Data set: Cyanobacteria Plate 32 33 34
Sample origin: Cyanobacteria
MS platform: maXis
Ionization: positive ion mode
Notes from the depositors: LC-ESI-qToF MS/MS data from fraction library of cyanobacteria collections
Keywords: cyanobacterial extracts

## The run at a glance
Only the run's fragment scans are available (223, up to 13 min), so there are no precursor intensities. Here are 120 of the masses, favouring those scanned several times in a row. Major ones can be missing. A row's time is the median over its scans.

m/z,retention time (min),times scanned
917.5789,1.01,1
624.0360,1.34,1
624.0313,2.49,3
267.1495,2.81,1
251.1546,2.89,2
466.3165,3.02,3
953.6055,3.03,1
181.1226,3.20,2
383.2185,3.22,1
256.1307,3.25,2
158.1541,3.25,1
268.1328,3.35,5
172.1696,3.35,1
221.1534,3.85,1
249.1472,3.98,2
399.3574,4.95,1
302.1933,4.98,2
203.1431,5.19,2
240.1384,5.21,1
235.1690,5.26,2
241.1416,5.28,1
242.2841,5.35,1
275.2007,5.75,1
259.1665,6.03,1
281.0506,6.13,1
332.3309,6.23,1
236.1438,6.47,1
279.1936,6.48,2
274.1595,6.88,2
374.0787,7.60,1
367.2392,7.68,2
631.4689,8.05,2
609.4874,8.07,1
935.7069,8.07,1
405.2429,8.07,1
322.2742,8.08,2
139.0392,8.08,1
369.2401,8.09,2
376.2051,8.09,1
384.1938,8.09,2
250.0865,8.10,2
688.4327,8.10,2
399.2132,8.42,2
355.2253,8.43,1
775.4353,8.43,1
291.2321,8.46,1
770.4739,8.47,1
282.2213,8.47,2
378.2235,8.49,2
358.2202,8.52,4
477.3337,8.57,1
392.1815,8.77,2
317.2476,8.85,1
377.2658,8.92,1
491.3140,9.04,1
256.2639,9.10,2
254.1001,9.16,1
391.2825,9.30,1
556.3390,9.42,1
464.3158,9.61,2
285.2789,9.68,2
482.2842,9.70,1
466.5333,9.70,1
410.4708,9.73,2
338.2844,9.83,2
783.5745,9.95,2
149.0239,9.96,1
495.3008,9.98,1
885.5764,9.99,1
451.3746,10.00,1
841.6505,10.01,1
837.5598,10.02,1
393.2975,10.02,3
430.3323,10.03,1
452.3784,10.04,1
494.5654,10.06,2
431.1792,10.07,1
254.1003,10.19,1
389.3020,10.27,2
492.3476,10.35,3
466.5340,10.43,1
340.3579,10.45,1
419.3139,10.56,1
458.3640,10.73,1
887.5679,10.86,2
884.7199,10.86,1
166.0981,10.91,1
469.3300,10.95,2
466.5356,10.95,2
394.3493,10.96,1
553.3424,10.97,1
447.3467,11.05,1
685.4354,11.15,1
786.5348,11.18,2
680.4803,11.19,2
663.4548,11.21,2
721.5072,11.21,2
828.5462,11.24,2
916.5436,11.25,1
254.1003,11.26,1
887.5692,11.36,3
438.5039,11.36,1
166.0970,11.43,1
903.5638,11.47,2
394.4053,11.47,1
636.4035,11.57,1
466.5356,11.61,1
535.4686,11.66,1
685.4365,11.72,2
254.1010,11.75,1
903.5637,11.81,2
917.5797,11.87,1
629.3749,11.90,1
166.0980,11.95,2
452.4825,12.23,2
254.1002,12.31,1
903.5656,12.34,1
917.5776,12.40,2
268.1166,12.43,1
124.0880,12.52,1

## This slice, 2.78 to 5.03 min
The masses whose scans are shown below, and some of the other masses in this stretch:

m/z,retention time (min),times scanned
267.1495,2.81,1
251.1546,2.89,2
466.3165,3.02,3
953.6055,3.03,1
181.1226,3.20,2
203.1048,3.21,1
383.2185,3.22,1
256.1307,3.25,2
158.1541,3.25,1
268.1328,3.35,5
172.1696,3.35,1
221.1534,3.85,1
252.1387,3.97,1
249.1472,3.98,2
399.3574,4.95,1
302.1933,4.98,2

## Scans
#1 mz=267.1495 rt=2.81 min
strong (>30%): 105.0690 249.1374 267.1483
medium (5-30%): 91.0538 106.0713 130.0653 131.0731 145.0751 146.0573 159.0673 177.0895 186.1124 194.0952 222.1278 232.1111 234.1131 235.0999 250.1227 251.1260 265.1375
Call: The ion is C17H19N2O+.
Fragment ions: 91.0538 C7H7+ (loss of C10H12N2O); 105.0690 C8H9+ (loss of C9H10N2O); 130.0653 C9H8N+ (loss of C8H11NO); 131.0731 C9H9N+•; 145.0751 C9H9N2+ (loss of C8H10O); 159.0673 C10H9NO+•; 194.0952 C14H12N+ (loss of C3H7NO); 222.1278 C16H16N+ (loss of CH3NO); 232.1111 C17H14N+ (loss of H2O + NH3); 235.0999 C16H13NO+•; 249.1374 C17H17N2+ (loss of H2O); 250.1227 C17H16NO+ (loss of NH3); 267.1483 C17H19N2O+ precursor

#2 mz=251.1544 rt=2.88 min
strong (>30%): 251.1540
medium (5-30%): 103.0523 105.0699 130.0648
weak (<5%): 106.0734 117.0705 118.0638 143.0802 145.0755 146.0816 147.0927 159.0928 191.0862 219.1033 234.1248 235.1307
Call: Likely formula C17H18N2 ([M+H]+, ion C17H19N2+).
Ranked candidates: 3-phenyl-N'-(2-phenylethyl)prop-2-enimidamide, NC(C=Cc1ccccc1)=NCCc1ccccc1 as [M+H]+ 0.07; Cc1cccc(Cn2c(C)[n+](C)c3ccccc32)c1 as [M]+ 0.06; Cc1cccc(C[n+]2c(C)cn3cc(C)ccc32)c1 as [M]+ 0.03; other 0.84
Fragment ions: 105.0699 C8H9+ (loss of C9H10N2); 117.0705 C9H9+ (loss of C8H10N2); 130.0648 C9H8N+ (loss of C8H11N); 145.0755 C9H9N2+ (loss of C8H10); 147.0927 C9H11N2+ (loss of C8H8); 191.0862 C15H11+ (loss of C2H8N2); 219.1033 C16H13N+•; 251.1540 C17H19N2+ precursor

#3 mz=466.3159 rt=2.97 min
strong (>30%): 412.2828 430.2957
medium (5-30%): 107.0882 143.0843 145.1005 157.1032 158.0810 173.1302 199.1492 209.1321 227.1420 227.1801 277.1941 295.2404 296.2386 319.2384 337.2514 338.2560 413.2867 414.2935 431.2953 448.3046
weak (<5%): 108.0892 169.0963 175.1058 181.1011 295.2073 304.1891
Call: Formula C26H43NO6, ion [M+H]+. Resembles glycocholic acid (CC(CCC(=O)NCC(=O)O)C1CCC2C3C(O)CC4CC(O)CCC4(C)C3CC(O)C12C) but not peak for peak; possibly an isomer.
Fragment ions: 158.0810 C7H12NO3+; 199.1492 C15H19+; 209.1321 C16H17+; 227.1420 C16H19O+; 227.1801 C17H23+; 337.2514 C24H33O+; 412.2828 C26H38NO3+ (loss of 3 H2O); 430.2957 C26H40NO4+ (loss of 2 H2O); 448.3046 C26H42NO5+ (loss of H2O)

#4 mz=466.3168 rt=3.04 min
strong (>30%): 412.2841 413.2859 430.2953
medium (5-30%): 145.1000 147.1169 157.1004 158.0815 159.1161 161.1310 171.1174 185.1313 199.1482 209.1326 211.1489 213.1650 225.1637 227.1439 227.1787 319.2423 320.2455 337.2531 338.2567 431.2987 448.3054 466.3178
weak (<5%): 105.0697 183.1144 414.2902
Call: Level 2: glycocholic acid | C26H43NO6 | [M+H]+ | C12C(O)CC3CC(O)CCC3(C)C1CC(O)C1(C)C(C(C)CCC(=O)NCC(=O)O)CCC21.
Fragment ions: 157.1004 C12H13+; 158.0815 C7H12NO3+ (piece *C(C)CCC(=O)NCC(=O)O); 159.1161 C12H15+; 171.1174 C13H15+; 185.1313 C14H17+; 199.1482 C15H19+; 209.1326 C16H17+; 211.1489 C16H19+; 213.1650 C16H21+; 225.1637 C17H21+; 227.1439 C16H19O+; 227.1787 C17H23+; 319.2423 C24H31+; 337.2531 C24H33O+; 412.2841 C26H38NO3+ (loss of 3 H2O); 430.2953 C26H40NO4+ (loss of 2 H2O); 448.3054 C26H42NO5+ (loss of H2O); 466.3178 C26H44NO6+ precursor

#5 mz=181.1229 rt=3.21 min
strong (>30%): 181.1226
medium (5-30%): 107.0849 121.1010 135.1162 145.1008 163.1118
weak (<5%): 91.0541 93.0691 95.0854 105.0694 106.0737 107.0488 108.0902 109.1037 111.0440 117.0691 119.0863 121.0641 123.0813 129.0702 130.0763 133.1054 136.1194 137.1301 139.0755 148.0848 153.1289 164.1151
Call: Likely Dihydroactinidiolide, CC1(C)CCCC2(C)OC(=O)C=C12 (C11H16O2, [M+H]+).
Ranked candidates for C11H16O2 [M+H]+: Dihydroactinidiolide, CC1(C)CCCC2(C)OC(=O)C=C12 0.81; other 0.19
Fragment ions: 91.0541 C7H7+ (loss of C4H10O2); 93.0691 C7H9+ (loss of C4H8O2); 95.0854 C7H11+ (loss of C4H6O2); 105.0694 C8H9+ (loss of C3H8O2); 107.0488 C7H7O+ (loss of C4H10O); 107.0849 C8H11+ (loss of C3H6O2); 111.0440 C6H7O2+ (loss of C5H10); 117.0691 C9H9+; 119.0863 C9H11+ (loss of C2H6O2); 121.0641 C8H9O+ (loss of C3H8O); 121.1010 C9H13+ (loss of C2H4O2); 123.0813 C8H11O+ (loss of C3H6O); 129.0702 C10H9+; 135.1162 C10H15+ (loss of CH2O2); 139.0755 C8H11O2+ (loss of C3H6); 145.1008 C11H13+ (loss of 2 H2O); 163.1118 C11H15O+ (loss of H2O); 181.1226 C11H17O2+ precursor

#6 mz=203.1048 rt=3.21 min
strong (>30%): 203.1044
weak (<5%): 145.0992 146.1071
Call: Elutes with scan 5, and the two masses fit one molecule, C11H16O2, as [M+H]+ there and [M+Na]+ here. The ion is then C11H16NaO2+.
Ranked candidates for C11H16O2 [M+Na]+: Dihydroactinidiolide, CC1(C)CCCC2(C)OC(=O)C=C12 0.28; other 0.72

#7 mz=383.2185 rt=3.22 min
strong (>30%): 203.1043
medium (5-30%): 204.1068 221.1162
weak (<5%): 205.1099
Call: Appears at about the same time as scan 5, and the two masses fit one molecule, C11H16O2, as [M+H]+ there and [2M+Na]+ here. So this ion is probably C22H32NaO4+.
Fragment ions: 203.1043 C11H16NaO2+ (loss of C11H16O2)

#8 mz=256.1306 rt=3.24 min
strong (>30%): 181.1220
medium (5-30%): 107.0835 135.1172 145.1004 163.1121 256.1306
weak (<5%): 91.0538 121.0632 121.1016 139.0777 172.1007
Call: Likely formula C14H19NO2 ([M+Na]+, ion C14H19NNaO2+). Another ion of the same compound would help confirm this.
Fragment ions: 121.0632 C6H10NaO+ (loss of C8H9NO); 121.1016 C9H13+ (loss of C5H6NNaO2); 135.1172 C10H15+ (loss of C4H4NNaO2); 145.1004 C11H13+ (loss of C3H6NNaO2); 163.1121 C11H15O+ (loss of C3H4NNaO); 181.1220 C11H17O2+ (loss of C3H2NNa); 256.1306 C14H19NNaO2+ precursor

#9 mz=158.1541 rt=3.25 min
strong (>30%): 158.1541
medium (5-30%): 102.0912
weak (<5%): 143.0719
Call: Likely formula C9H19NO ([M+H]+, ion C9H20NO+). This scan alone may not settle the call.
Fragment ions: 102.0912 C5H12NO+ (loss of C4H8); 158.1541 C9H20NO+ precursor

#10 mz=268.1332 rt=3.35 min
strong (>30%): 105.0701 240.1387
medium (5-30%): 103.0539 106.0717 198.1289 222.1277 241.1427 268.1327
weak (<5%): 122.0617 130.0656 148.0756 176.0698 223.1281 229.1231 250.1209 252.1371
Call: Likely formula C17H17NO2 ([M+H]+, ion C17H18NO2+).
Fragment ions: 103.0539 C8H7+ (loss of C9H11NO2); 105.0701 C8H9+ (loss of C9H9NO2); 198.1289 C14H16N+ (loss of C3H2O2); 222.1277 C16H16N+ (loss of CH2O2); 240.1387 C16H18NO+ (loss of CO); 268.1327 C17H18NO2+ precursor

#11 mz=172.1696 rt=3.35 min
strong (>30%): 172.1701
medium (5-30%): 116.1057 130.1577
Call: The ion is C10H22NO+. This scan alone may not settle the call.

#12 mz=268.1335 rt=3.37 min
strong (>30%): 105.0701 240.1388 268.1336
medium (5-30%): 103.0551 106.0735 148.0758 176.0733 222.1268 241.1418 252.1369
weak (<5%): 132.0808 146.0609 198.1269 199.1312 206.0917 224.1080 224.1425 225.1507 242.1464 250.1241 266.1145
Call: Likely formula C17H17NO2 ([M+H]+, ion C17H18NO2+).
Fragment ions: 103.0551 C8H7+ (loss of C9H11NO2); 105.0701 C8H9+ (loss of C9H9NO2); 148.0758 C9H10NO+ (loss of C8H8O); 222.1268 C16H16N+ (loss of CH2O2); 224.1425 C16H18N+ (loss of CO2); 240.1388 C16H18NO+ (loss of CO); 250.1241 C17H16NO+ (loss of H2O); 268.1336 C17H18NO2+ precursor

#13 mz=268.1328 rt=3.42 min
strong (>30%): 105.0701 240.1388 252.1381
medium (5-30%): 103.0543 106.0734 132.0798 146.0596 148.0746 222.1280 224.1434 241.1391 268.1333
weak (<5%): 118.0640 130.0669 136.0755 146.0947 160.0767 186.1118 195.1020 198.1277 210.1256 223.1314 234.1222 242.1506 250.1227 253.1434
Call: Likely formula C17H17NO2 ([M+H]+, ion C17H18NO2+).
Fragment ions: 103.0543 C8H7+ (loss of C9H11NO2); 105.0701 C8H9+ (loss of C9H9NO2); 132.0798 C9H10N+ (loss of C8H8O2); 146.0596 C9H8NO+ (loss of C8H10O); 148.0746 C9H10NO+ (loss of C8H8O); 222.1280 C16H16N+ (loss of CH2O2); 224.1434 C16H18N+ (loss of CO2); 240.1388 C16H18NO+ (loss of CO); 268.1333 C17H18NO2+ precursor

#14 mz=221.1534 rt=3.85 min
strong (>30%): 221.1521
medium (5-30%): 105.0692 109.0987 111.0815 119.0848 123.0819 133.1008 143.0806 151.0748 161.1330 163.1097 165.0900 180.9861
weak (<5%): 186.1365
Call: The ion is C14H21O2+.
Fragment ions: 105.0692 C8H9+ (loss of C6H12O2); 119.0848 C9H11+ (loss of C5H10O2); 133.1008 C10H13+ (loss of C4H8O2); 151.0748 C9H11O2+ (loss of C5H10); 161.1330 C12H17+ (loss of C2H4O2); 165.0900 C10H13O2+ (loss of C4H8); 221.1521 C14H21O2+ precursor

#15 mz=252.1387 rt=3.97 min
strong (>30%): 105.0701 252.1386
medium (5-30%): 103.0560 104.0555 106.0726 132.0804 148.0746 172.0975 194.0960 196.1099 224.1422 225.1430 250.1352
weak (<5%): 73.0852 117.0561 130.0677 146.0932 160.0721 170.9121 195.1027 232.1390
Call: Likely formula C17H17NO ([M+H]+, ion C17H18NO+).
Fragment ions: 105.0701 C8H9+ (loss of C9H9NO); 132.0804 C9H10N+ (loss of C8H8O); 148.0746 C9H10NO+ (loss of C8H8); 194.0960 C14H12N+ (loss of C3H6O); 224.1422 C16H18N+ (loss of CO)

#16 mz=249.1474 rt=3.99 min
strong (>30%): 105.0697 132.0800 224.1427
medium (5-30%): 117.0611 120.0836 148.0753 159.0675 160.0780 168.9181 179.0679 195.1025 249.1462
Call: The ion is C15H21O3+. This scan alone may not settle the call.

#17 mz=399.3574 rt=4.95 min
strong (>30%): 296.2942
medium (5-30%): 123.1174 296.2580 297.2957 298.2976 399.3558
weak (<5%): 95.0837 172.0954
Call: [M+H]+ of C23H46N2O3; probably pendecamaine, CCCCCCCCCCCCCCCC(=O)NCCC[N+](C)(C)CC(=O)[O-] or a near isomer. Likely class: Carboxylic acids and derivatives.
Fragment ions: 123.1174 C9H15+; 296.2580 C18H34NO2+ (loss of C5H13NO); 296.2942 C19H38NO+ (loss of C4H9NO2); 399.3558 C23H47N2O3+ precursor

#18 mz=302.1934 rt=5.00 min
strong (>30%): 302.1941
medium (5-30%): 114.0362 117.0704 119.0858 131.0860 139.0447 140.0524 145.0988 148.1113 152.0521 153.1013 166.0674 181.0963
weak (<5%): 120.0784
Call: Candidate ion formulas, none certain: C19H28NS+ 0.19. Fragments with one fitting formula: 148.1113 C10H14N+, 131.0860 C10H11+, 119.0858 C9H11+, 117.0704 C9H9+.

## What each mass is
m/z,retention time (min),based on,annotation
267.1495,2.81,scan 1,C17H19N2O+
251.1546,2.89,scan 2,probably C17H18N2 [M+H]+
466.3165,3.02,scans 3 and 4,"putatively glycocholic acid, C26H43NO6 [M+H]+"
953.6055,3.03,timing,probably [2M+Na]+ of the molecule that gives 466.3165 (putatively glycocholic acid)
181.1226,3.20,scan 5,"likely Dihydroactinidiolide, C11H16O2 [M+H]+"
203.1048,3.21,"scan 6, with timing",probably [M+Na]+ of the molecule that gives 181.1226 (likely Dihydroactinidiolide)
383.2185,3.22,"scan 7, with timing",probably [2M+Na]+ of the molecule that gives 181.1226 (likely Dihydroactinidiolide)
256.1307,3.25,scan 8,probably C14H19NO2 [M+Na]+
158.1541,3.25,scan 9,probably C9H19NO [M+H]+
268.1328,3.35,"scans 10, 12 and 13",probably C17H17NO2 [M+H]+
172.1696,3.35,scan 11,probably C10H22NO+
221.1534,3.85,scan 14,C14H21O2+
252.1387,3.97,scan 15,probably C17H17NO [M+H]+
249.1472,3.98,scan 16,probably C15H21O3+
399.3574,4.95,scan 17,"likely pendecamaine or an isomer, C23H46N2O3 [M+H]+, usually a lab contaminant"
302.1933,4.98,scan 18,unknown

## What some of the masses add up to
- At 3.02 min, 2 masses probably come from one molecule, putatively glycocholic acid (C26H43NO6): 466.3165 [M+H]+ and 953.6055 [2M+Na]+.
- At 3.20 min, 3 masses probably come from one molecule, likely Dihydroactinidiolide (C11H16O2): 181.1226 [M+H]+, 203.1048 [M+Na]+ and 383.2185 [2M+Na]+.